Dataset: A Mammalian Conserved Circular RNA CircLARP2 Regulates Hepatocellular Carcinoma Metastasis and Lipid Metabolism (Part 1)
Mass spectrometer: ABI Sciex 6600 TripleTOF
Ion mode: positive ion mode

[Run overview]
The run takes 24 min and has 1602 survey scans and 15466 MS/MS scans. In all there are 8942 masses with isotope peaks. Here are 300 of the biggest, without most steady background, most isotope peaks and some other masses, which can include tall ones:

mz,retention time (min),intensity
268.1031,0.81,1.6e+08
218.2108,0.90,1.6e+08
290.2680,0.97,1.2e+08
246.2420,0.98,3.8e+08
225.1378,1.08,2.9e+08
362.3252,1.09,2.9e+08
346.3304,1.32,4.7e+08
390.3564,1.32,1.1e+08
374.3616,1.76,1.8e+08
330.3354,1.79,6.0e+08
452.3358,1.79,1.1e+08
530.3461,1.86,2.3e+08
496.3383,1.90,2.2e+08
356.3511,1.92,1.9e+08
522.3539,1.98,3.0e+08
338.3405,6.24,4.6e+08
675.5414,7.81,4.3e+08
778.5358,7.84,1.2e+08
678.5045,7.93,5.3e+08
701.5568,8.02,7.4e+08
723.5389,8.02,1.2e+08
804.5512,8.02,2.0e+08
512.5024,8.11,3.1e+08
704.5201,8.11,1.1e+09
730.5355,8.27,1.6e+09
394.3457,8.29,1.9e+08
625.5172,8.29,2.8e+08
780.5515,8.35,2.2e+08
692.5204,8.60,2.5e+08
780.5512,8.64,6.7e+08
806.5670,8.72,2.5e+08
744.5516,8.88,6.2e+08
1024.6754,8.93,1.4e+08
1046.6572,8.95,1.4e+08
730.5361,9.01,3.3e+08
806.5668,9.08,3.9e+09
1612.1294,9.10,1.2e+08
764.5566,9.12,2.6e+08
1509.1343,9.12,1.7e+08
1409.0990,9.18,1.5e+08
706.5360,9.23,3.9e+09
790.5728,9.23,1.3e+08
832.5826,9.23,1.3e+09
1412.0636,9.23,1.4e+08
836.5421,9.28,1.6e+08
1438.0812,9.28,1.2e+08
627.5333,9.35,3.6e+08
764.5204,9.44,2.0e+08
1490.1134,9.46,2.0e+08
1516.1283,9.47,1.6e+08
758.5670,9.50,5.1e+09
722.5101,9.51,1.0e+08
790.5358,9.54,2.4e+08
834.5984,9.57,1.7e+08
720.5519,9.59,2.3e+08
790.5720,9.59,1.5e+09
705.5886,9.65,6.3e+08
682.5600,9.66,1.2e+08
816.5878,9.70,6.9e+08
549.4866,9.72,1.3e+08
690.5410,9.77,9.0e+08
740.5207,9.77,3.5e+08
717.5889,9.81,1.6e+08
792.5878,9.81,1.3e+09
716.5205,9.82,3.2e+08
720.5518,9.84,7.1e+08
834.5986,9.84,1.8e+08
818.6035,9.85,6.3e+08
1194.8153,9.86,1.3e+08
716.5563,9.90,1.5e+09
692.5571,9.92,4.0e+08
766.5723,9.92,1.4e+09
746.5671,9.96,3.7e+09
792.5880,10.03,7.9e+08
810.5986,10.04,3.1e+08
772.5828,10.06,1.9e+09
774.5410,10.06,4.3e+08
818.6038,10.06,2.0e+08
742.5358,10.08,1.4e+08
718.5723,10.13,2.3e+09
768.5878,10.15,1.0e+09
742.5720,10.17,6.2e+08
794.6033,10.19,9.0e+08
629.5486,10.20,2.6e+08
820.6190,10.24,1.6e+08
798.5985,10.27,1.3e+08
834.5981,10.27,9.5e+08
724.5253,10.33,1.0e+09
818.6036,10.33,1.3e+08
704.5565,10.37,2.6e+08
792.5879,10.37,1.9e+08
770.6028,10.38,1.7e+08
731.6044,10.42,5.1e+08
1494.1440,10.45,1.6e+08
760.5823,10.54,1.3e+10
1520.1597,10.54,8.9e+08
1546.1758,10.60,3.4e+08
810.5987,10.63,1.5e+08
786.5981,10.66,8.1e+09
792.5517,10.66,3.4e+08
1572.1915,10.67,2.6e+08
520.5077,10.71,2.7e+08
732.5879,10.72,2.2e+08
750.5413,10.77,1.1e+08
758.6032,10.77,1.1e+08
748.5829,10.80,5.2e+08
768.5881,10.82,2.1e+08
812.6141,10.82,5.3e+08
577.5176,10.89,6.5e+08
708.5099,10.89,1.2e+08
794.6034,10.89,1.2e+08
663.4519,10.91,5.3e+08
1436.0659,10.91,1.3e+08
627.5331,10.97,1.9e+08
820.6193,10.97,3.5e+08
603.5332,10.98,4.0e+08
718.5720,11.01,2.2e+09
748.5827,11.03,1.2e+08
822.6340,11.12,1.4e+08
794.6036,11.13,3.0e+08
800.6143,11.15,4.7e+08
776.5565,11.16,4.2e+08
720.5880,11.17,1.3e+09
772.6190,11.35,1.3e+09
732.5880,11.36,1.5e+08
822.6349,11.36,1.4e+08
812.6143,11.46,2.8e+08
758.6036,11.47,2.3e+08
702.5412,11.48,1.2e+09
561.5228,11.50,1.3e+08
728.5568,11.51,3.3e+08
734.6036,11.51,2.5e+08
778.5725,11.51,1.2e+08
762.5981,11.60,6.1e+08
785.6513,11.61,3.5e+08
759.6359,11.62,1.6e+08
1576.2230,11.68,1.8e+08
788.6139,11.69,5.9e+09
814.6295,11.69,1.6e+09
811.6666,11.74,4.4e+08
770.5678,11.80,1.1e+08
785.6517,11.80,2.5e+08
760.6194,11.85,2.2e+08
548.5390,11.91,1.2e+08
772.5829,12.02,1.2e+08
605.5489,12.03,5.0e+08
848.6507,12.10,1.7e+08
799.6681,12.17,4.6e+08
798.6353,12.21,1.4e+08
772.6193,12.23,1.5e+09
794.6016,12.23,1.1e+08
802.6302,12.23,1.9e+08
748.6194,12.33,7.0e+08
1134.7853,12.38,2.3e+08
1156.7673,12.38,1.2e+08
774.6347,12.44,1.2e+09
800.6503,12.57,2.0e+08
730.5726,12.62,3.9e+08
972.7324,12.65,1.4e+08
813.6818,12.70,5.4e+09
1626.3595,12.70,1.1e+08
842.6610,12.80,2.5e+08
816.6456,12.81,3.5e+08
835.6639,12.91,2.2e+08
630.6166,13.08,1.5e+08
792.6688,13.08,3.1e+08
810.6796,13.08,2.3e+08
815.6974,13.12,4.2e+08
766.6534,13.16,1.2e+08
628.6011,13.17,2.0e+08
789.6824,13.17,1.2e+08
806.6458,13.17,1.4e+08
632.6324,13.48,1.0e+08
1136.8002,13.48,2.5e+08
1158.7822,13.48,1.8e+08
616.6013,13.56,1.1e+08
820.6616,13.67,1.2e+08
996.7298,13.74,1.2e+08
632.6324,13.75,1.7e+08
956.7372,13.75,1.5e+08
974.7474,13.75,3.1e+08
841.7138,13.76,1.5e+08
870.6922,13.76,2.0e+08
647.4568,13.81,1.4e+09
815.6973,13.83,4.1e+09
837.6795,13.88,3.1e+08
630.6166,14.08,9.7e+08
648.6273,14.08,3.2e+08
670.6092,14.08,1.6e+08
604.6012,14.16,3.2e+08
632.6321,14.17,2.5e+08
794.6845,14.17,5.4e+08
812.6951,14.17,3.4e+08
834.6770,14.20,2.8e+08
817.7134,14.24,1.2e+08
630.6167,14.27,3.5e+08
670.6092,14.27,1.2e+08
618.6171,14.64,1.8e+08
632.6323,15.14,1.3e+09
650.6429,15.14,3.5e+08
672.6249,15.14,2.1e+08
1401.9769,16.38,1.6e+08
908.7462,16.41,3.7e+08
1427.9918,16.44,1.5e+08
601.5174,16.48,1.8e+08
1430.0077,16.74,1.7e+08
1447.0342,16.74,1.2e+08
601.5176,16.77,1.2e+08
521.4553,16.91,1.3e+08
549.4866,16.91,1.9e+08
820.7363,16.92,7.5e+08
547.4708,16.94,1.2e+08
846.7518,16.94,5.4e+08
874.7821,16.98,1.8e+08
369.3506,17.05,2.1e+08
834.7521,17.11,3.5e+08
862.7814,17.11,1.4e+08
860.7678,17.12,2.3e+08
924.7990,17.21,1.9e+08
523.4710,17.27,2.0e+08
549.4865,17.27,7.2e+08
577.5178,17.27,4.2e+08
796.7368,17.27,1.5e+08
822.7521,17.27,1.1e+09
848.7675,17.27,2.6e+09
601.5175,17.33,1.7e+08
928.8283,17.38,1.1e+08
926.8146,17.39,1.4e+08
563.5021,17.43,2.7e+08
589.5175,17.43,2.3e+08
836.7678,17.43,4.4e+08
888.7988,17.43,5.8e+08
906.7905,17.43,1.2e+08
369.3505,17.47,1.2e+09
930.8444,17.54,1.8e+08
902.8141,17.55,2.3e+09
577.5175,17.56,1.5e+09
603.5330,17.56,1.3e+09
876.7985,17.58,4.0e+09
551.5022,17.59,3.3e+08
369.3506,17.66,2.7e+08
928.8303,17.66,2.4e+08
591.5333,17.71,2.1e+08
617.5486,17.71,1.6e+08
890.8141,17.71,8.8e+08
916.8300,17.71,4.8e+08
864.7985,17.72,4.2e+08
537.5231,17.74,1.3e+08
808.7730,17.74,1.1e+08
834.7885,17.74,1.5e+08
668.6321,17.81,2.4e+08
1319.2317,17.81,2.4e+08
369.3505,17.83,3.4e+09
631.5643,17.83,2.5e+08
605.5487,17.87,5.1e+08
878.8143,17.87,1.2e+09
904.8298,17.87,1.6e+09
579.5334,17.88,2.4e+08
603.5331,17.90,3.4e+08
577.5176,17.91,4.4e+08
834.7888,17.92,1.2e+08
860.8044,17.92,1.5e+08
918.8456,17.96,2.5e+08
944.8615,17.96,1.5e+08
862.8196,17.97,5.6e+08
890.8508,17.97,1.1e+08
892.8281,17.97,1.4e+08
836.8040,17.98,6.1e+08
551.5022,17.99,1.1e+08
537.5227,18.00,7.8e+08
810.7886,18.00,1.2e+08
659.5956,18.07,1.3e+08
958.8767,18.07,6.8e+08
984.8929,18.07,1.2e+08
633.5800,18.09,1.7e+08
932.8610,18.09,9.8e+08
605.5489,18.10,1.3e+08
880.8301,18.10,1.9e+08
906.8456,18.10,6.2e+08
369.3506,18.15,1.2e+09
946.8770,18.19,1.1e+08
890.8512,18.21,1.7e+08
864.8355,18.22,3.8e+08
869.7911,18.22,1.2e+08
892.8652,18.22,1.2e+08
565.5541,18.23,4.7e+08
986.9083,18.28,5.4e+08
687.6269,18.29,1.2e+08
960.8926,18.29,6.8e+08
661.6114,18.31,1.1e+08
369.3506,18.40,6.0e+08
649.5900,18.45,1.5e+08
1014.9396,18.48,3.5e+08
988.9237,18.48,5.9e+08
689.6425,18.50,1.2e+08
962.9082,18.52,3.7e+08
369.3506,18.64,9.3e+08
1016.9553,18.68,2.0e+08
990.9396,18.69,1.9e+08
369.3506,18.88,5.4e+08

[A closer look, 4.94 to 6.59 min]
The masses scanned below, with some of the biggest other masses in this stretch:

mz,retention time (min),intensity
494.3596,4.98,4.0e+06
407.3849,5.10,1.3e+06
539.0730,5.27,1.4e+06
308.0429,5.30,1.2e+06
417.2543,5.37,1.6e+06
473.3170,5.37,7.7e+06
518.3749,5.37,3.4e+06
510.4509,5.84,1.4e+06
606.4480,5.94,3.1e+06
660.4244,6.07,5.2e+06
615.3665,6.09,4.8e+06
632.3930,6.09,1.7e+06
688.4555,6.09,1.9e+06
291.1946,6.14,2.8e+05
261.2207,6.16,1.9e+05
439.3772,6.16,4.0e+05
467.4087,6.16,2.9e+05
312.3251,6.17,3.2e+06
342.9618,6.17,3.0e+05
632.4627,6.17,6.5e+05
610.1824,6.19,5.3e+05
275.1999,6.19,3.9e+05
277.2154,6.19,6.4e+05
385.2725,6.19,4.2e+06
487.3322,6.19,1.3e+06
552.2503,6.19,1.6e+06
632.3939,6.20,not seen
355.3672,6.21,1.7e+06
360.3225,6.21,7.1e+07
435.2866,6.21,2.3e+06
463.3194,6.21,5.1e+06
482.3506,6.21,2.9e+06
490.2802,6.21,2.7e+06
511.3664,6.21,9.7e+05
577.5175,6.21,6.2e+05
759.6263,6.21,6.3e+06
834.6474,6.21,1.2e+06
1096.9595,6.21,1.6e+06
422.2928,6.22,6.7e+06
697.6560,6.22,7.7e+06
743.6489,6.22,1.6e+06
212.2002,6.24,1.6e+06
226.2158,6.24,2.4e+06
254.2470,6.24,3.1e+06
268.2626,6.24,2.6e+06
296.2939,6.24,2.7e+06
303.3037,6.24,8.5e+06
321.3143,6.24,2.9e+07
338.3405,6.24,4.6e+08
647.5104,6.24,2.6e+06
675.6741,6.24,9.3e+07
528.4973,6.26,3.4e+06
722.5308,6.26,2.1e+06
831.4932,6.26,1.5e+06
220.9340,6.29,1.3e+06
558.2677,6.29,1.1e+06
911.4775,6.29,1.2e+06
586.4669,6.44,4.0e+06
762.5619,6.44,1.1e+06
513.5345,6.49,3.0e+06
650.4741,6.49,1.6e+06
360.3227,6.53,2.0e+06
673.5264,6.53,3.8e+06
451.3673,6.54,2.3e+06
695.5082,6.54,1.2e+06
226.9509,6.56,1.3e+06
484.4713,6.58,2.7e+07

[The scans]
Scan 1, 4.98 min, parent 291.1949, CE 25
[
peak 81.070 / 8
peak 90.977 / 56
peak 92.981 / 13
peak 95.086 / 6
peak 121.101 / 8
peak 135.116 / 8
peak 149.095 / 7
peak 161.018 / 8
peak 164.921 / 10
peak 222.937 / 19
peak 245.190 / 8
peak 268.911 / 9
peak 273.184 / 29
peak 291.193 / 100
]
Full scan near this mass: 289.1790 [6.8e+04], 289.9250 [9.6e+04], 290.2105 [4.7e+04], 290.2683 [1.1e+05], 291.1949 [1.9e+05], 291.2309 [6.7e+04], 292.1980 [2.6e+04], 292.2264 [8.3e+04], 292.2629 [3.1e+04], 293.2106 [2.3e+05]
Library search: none. Formula: undetermined. Mass differences fit CH2O2 to 245.190. Small ions: 121.101 C9H13+, 95.086 C7H11+, 81.070 C6H9+.

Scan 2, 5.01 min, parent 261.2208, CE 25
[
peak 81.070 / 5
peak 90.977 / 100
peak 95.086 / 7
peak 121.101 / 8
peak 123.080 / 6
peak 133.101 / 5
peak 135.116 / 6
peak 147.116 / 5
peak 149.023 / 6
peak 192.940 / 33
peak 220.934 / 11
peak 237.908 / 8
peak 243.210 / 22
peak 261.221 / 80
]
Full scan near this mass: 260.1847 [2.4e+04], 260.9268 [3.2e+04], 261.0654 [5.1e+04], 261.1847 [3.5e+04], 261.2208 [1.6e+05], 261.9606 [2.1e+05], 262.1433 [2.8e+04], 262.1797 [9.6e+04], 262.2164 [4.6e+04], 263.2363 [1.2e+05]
Tentative composition C18H29O+. The call may need more than this one scan. Some main peaks are unassigned, so the spectrum may be mixed.

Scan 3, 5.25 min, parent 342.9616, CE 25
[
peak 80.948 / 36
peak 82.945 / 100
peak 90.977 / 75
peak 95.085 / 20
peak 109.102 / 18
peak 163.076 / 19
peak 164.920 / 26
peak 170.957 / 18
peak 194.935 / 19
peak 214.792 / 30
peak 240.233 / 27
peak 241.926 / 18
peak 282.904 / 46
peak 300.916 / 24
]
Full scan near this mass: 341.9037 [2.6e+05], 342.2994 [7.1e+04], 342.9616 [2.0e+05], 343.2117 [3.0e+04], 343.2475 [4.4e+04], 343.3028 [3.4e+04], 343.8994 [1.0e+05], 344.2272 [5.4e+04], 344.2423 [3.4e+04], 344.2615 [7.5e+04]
Reads as inorganic or metal-containing ion. Confidence 0.80.

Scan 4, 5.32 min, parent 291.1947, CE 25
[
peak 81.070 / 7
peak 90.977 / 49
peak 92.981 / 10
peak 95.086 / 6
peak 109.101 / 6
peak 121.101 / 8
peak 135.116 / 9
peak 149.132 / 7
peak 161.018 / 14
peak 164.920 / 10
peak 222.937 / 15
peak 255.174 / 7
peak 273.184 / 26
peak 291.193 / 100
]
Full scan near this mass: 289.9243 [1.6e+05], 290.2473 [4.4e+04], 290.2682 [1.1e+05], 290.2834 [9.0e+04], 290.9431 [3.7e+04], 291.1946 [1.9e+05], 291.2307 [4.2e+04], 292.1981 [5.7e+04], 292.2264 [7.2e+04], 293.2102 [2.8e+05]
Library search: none. Formula: undetermined. Mass differences fit 2 H2O to 255.174. Small ions: 109.101 C8H13+, 95.086 C7H11+, 81.070 C6H9+.

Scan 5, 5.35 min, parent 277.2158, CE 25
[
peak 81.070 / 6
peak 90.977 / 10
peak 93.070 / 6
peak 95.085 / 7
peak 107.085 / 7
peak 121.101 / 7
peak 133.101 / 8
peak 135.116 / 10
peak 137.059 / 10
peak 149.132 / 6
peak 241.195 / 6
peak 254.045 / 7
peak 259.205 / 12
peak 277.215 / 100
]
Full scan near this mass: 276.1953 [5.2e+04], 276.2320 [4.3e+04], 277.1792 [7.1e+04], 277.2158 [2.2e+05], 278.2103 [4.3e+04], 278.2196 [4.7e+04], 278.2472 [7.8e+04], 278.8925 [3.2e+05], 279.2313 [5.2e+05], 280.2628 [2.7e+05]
Composition C18H29O2+; not identified further. Confidence 1.00.
Peaks: 277.215 = C18H29O2+ (precursor); 241.195 = C18H25+ (2 H2O lost); 149.132 = C11H17+ (C7H12O2 lost); 137.059 = C8H9O2+ (C10H20 lost); 135.116 = C10H15+ (C8H14O2 lost); 133.101 = C10H13+ (C8H16O2 lost); 121.101 = C9H13+ (C9H16O2 lost); 107.085 = C8H11+ (C10H18O2 lost); 95.085 = C7H11+ (C11H18O2 lost); 93.070 = C7H9+ (C11H20O2 lost); 81.070 = C6H9+ (C12H20O2 lost)

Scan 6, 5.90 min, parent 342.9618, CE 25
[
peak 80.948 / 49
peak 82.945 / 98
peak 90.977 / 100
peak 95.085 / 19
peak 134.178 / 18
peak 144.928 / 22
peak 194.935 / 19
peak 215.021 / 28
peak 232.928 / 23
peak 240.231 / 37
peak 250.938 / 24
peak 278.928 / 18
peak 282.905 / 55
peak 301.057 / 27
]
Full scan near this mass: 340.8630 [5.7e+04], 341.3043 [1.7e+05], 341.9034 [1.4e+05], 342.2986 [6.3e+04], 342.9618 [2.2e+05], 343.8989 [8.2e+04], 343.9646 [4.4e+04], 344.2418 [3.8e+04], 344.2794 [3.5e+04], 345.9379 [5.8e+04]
Reads as inorganic or metal-containing ion. Confidence 0.80.

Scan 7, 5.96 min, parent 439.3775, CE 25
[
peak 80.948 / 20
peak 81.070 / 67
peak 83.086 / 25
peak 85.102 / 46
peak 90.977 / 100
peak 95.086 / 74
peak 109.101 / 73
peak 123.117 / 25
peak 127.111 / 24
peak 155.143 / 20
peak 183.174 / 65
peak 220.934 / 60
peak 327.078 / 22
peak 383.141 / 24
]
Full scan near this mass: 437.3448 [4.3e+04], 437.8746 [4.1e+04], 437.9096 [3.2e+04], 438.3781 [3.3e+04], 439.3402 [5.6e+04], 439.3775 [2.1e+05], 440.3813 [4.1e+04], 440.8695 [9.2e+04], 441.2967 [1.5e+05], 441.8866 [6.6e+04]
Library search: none. Formula: undetermined. Small ions: 155.143 C10H19O+, 123.117 C9H15+, 109.101 C8H13+, 95.086 C7H11+, 85.102 C6H13+, 83.086 C6H11+, 81.070 C6H9+.

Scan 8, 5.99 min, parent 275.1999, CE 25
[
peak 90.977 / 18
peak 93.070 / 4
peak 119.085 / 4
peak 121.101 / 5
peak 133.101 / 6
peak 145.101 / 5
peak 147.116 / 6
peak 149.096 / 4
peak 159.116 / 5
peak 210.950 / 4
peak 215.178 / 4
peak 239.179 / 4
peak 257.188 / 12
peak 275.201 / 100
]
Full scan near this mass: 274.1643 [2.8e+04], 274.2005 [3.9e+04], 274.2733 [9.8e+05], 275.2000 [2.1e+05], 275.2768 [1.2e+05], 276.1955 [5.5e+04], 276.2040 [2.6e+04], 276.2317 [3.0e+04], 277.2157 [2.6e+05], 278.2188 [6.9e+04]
Composition C18H27O2+; not identified further. Confidence 1.00.
Peaks: 275.201 = C18H27O2+ (precursor); 239.179 = C18H23+ (2 H2O lost); 159.116 = C12H15+ (C6H12O2 lost); 149.096 = C10H13O+ (C8H14O lost); 147.116 = C11H15+ (C7H12O2 lost); 145.101 = C11H13+ (C7H14O2 lost); 133.101 = C10H13+ (C8H14O2 lost); 121.101 = C9H13+ (C9H14O2 lost); 119.085 = C9H11+ (C9H16O2 lost); 93.070 = C7H9+ (C11H18O2 lost)

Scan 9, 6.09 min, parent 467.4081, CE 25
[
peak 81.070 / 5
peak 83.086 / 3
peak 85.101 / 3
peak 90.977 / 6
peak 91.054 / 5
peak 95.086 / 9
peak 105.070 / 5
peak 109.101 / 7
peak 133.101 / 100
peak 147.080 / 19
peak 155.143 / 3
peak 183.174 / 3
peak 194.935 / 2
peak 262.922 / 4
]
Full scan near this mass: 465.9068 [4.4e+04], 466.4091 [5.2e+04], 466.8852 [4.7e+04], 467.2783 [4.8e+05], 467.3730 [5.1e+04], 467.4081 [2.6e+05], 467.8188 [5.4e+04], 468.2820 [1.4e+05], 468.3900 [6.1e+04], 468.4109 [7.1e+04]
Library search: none. Formula candidates: C29H55O4+ 0.90. The first would be C29H54O4 as [M+H]+. If C29H55O4+: fragment formulas: 147.080 C10H11O+, 133.101 C10H13+, 109.101 C8H13+, 105.070 C8H9+, 95.086 C7H11+, 91.054 C7H7+, 81.070 C6H9+. The spectrum may be mixed.

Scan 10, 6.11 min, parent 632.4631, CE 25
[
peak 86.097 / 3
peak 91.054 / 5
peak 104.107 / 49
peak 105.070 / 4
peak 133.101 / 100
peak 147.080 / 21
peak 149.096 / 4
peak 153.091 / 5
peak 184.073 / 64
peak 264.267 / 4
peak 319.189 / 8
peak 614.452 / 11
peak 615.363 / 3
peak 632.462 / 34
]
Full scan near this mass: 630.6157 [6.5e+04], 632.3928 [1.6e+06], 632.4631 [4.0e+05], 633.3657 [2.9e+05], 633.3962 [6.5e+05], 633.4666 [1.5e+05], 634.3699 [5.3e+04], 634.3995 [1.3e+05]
A weak lead: LPC 26:2, C34H66NO7P, [M+H]+. Confidence 0.61. The spectrum may be mixed.
Peaks: 632.462 = C34H67NO7P+ (precursor); 184.073 = C5H15NO4P+; 153.091 = C9H13O2+; 149.096 = C10H13O+; 147.080 = C10H11O+; 133.101 = C10H13+; 104.107 = C5H14NO+; 91.054 = C7H7+

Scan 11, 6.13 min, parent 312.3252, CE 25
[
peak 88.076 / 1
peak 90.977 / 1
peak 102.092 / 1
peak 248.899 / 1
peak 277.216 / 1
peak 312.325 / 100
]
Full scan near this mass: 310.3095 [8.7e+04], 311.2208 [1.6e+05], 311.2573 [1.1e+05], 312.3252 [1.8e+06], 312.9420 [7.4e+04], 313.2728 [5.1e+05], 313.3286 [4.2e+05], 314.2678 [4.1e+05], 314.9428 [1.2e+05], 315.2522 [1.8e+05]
Composition C20H42NO+; not identified further.

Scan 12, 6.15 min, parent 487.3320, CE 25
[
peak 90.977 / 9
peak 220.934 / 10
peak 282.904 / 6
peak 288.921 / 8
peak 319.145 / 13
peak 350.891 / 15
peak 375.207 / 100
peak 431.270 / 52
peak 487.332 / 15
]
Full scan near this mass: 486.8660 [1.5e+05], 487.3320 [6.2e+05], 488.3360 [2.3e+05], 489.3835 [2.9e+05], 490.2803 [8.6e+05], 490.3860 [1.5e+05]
C30H48O3P+; most likely C30H47O3P as [M+H]+. No structure assigned. This scan alone may not settle the call. Confidence 0.91.
Peaks: 487.332 = C30H48O3P+ (precursor); 431.270 = C26H40O3P+ (C4H8 lost); 375.207 = C22H32O3P+ (C8H16 lost)
Candidates for C30H47O3P [M+H]+, with the chance of each: 7% CCP(=O)(Oc1ccc(C(C)(C)C)cc1C(C)(C)C)Oc1ccc(C(C)(C)C)cc1C(C)(C)C (in silico); 6% bis(2,4-ditert-butyl-6-methylphenyl) hydrogen phosphite, Cc1cc(C(C)(C)C)cc(C(C)(C)C)c1OP(O)Oc1c(C)cc(C(C)(C)C)cc1C(C)(C)C; 4% bis(2,4-ditert-butylphenyl) ethyl phosphite, CCOP(Oc1ccc(C(C)(C)C)cc1C(C)(C)C)Oc1ccc(C(C)(C)C)cc1C(C)(C)C; 4% bis(2,6-ditert-butyl-4-methylphenyl) hydrogen phosphite, Cc1cc(C(C)(C)C)c(OP(O)Oc2c(C(C)(C)C)cc(C)cc2C(C)(C)C)c(C(C)(C)C)c1; 79% none of these

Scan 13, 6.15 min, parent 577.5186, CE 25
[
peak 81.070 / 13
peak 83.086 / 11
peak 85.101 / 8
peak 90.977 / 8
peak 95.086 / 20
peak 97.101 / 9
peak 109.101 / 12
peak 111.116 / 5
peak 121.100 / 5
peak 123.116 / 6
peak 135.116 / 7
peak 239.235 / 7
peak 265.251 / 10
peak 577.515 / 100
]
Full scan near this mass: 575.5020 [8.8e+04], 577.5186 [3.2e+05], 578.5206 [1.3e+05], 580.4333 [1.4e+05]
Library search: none. Formula candidates: C37H69O4+ 0.63. If C37H69O4+: fragment formulas: 135.116 C10H15+, 123.116 C9H15+, 121.100 C9H13+, 111.116 C8H15+, 109.101 C8H13+, 97.101 C7H13+, 95.086 C7H11+, 85.101 C6H13+, 83.086 C6H11+, 81.070 C6H9+.

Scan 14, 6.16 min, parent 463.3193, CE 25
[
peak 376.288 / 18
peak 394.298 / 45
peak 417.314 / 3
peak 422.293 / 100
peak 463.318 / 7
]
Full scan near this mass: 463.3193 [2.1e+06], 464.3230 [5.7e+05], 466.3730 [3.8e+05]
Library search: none. Formula candidates: C23H47N2O5S+ 0.18.

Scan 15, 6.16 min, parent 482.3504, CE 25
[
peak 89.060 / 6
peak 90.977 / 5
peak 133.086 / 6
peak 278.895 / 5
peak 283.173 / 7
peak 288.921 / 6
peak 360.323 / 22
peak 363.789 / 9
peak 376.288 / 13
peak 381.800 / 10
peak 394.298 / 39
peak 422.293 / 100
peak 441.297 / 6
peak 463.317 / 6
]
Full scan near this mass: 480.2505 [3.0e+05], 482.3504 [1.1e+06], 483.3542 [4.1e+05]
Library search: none. Formula: undetermined. Small ions: 133.086 C6H13O3+, 89.060 C4H9O2+.

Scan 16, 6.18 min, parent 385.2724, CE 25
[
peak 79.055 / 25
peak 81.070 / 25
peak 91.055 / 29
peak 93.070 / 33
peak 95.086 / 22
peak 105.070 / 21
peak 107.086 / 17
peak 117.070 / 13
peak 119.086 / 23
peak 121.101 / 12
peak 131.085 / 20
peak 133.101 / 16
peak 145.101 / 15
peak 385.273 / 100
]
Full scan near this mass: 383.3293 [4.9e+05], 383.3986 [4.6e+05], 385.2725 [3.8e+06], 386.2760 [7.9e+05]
Composition C25H37O3+; not identified further. Confidence 1.00.
Peaks: 385.273 = C25H37O3+ (precursor); 145.101 = C11H13+; 133.101 = C10H13+; 131.085 = C10H11+; 121.101 = C9H13+; 119.086 = C9H11+; 117.070 = C9H9+; 107.086 = C8H11+; 105.070 = C8H9+; 95.086 = C7H11+; 93.070 = C7H9+; 91.055 = C7H7+; 81.070 = C6H9+; 79.055 = C6H7+

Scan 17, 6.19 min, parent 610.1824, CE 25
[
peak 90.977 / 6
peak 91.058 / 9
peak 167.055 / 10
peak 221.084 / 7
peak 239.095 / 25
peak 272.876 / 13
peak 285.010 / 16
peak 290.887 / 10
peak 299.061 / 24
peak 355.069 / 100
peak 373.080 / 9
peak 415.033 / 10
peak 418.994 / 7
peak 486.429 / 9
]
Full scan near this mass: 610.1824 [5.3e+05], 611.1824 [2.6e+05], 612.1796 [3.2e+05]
Reads as siloxane background ion. Confidence 0.95.

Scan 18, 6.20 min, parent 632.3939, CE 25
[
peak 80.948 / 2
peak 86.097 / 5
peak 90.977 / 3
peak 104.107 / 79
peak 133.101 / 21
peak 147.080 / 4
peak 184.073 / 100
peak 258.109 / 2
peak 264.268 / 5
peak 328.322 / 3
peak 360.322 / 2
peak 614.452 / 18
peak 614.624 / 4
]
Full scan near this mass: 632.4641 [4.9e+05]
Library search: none. Formula: undetermined. Small ions: 133.101 C10H13+, 104.107 C5H14NO+.

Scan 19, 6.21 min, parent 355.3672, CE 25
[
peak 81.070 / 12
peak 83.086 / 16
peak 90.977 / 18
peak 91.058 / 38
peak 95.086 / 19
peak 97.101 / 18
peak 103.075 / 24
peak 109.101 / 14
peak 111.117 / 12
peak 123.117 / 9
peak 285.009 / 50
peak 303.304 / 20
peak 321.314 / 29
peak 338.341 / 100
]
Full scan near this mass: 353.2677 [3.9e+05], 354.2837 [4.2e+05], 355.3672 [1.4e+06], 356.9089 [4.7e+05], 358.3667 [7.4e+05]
Tentative composition C22H47N2O+. Confidence 0.50.
Peaks: 338.341 = C22H44NO+ (NH3 lost); 123.117 = C9H15+; 111.117 = C8H15+; 109.101 = C8H13+; 97.101 = C7H13+; 95.086 = C7H11+; 83.086 = C6H11+; 81.070 = C6H9+

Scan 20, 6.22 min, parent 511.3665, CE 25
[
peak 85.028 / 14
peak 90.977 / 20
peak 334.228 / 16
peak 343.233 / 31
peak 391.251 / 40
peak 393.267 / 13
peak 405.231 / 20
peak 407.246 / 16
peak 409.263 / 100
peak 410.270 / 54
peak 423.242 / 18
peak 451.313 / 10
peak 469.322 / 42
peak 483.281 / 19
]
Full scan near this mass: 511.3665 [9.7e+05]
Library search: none. Formula: undetermined. Mass differences fit C3H6 to 469.322. Small ions: 85.028 C4H5O2+.

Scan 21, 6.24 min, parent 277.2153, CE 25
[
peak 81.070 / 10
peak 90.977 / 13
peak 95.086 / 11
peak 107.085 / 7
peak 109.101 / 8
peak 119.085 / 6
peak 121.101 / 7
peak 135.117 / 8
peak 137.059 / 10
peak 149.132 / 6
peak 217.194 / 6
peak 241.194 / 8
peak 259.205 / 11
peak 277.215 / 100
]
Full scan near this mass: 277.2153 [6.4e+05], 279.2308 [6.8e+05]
Composition C18H29O2+; not identified further. Confidence 1.00.
Peaks: 277.215 = C18H29O2+ (precursor); 259.205 = C18H27O+ (H2O lost); 241.194 = C18H25+ (2 H2O lost); 149.132 = C11H17+ (C7H12O2 lost); 137.059 = C8H9O2+ (C10H20 lost); 135.117 = C10H15+ (C8H14O2 lost); 121.101 = C9H13+ (C9H16O2 lost); 119.085 = C9H11+ (C9H18O2 lost); 109.101 = C8H13+ (C10H16O2 lost); 107.085 = C8H11+ (C10H18O2 lost); 95.086 = C7H11+ (C11H18O2 lost); 81.070 = C6H9+ (C12H20O2 lost)

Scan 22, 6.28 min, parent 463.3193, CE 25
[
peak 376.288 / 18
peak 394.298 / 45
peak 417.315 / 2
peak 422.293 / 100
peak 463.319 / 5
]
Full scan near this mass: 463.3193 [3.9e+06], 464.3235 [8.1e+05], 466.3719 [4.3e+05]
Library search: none. Formula candidates: C23H47N2O5S+ 0.31.

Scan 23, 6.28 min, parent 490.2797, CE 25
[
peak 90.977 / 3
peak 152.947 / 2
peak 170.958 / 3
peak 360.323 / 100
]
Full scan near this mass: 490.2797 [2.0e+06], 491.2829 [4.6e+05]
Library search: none. Formula candidates: C22H45NNaO7S+ 0.13.

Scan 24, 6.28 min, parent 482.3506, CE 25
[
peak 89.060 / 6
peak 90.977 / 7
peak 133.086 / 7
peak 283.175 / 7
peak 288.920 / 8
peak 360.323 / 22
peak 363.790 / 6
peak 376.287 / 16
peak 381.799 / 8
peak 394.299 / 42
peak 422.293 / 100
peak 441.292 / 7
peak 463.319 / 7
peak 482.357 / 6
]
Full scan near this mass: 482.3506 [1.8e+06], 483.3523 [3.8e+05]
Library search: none. Formula: undetermined. Small ions: 133.086 C6H13O3+, 89.060 C4H9O2+.

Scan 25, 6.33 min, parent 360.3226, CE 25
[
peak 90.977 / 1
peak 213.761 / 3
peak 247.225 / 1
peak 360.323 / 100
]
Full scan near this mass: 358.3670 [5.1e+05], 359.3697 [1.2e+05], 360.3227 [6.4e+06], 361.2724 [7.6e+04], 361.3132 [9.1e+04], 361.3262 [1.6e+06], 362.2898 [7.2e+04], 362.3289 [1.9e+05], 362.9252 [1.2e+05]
Comes out with scan 19, and together they fit one molecule, C22H43NO, as [M+NH4]+ there and [M+Na]+ here. The ion is then C22H43NNaO+.

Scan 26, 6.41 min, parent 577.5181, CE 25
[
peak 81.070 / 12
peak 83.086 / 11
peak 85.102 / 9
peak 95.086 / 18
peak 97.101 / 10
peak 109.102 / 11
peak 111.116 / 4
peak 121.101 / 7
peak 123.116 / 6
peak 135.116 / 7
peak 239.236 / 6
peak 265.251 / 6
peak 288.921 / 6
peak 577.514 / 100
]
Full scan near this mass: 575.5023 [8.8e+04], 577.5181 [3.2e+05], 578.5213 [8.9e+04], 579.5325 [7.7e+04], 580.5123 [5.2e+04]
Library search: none. Formula candidates: C37H69O4+ 0.83. If C37H69O4+: fragment formulas: 123.116 C9H15+, 121.101 C9H13+, 111.116 C8H15+, 109.102 C8H13+, 97.101 C7H13+, 95.086 C7H11+, 85.102 C6H13+, 83.086 C6H11+, 81.070 C6H9+.

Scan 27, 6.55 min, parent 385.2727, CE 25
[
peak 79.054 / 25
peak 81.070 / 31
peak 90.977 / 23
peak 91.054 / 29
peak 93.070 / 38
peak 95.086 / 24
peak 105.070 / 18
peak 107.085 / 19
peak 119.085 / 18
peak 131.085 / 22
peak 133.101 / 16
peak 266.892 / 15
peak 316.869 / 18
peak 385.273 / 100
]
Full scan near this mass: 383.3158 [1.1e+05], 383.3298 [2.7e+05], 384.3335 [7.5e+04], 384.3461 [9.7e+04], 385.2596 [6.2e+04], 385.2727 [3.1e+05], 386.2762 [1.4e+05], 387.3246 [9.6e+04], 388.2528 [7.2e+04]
Composition C25H37O3+; not identified further. Confidence 1.00.
Peaks: 385.273 = C25H37O3+ (precursor); 133.101 = C10H13+; 131.085 = C10H11+; 119.085 = C9H11+; 107.085 = C8H11+; 105.070 = C8H9+; 95.086 = C7H11+; 93.070 = C7H9+; 91.054 = C7H7+; 81.070 = C6H9+; 79.054 = C6H7+

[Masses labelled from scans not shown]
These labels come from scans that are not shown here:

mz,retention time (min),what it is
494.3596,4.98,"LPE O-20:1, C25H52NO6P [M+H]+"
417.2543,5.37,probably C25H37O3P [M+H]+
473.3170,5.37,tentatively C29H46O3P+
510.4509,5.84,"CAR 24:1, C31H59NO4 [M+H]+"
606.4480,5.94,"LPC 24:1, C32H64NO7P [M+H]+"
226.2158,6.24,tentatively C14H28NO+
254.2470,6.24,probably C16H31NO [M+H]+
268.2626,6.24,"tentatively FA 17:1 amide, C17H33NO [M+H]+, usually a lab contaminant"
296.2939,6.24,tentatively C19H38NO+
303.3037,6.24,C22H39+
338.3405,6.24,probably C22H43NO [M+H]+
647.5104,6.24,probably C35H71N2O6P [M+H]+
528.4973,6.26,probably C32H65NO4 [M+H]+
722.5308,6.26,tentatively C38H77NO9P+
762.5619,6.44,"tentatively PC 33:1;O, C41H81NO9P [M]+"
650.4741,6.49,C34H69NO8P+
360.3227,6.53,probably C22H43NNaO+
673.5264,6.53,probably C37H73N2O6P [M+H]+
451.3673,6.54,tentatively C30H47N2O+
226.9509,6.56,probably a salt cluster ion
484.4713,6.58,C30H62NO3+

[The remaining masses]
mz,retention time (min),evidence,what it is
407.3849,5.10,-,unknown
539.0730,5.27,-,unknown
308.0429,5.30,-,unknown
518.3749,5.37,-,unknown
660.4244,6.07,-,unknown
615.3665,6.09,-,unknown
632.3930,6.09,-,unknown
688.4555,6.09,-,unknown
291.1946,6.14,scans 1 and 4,unknown
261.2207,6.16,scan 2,tentatively C18H29O+ (the spectrum may be mixed)
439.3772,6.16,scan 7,unknown
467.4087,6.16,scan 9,unknown
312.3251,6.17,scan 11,probably C20H42NO+
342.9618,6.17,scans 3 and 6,probably an inorganic or metal-containing ion
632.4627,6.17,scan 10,"tentatively LPC 26:2, C34H66NO7P [M+H]+ (the spectrum may be mixed)"
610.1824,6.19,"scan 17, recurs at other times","probably a siloxane background ion (perhaps background, or a peak's tail)"
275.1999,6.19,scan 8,C18H27O2+
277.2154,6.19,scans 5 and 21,C18H29O2+
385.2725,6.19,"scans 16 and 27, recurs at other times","C25H37O3+ (perhaps background, or a peak's tail)"
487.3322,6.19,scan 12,probably C30H47O3P [M+H]+
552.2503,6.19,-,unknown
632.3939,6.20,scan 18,unknown
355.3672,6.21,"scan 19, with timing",probably [M+NH4]+ of the molecule that gives 338.3405 (C22H43NO)
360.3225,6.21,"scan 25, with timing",probably [M+Na]+ of the molecule that gives 338.3405 (C22H43NO)
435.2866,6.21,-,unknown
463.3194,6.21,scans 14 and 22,unknown
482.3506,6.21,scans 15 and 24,unknown
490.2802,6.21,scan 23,unknown
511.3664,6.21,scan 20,unknown
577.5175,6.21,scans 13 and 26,unknown
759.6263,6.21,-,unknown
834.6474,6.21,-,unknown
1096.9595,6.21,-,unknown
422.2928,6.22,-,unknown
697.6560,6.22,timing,probably [2M+Na]+ of the molecule that gives 338.3405 (C22H43NO)
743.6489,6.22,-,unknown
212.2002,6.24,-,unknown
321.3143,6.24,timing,probably [M+H-NH3]+ of the molecule that gives 338.3405 (C22H43NO)
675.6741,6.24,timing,probably [2M+H]+ of the molecule that gives 338.3405 (C22H43NO)
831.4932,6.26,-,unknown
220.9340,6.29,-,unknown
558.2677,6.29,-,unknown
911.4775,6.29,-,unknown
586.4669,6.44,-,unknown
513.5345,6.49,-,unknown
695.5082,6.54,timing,probably [M+Na]+ of the molecule that gives 673.5264 (C37H73N2O6P)

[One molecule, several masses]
- At 6.24 min, 6 masses probably come from one molecule, C22H43NO: 338.3405 [M+H]+, 360.3225 [M+Na]+, 355.3672 [M+NH4]+, 675.6741 [2M+H]+, 697.6560 [2M+Na]+ and 321.3143 [M+H-NH3]+.
- At 6.53 min, 2 masses probably come from one molecule, C37H73N2O6P: 673.5264 [M+H]+ and 695.5082 [M+Na]+.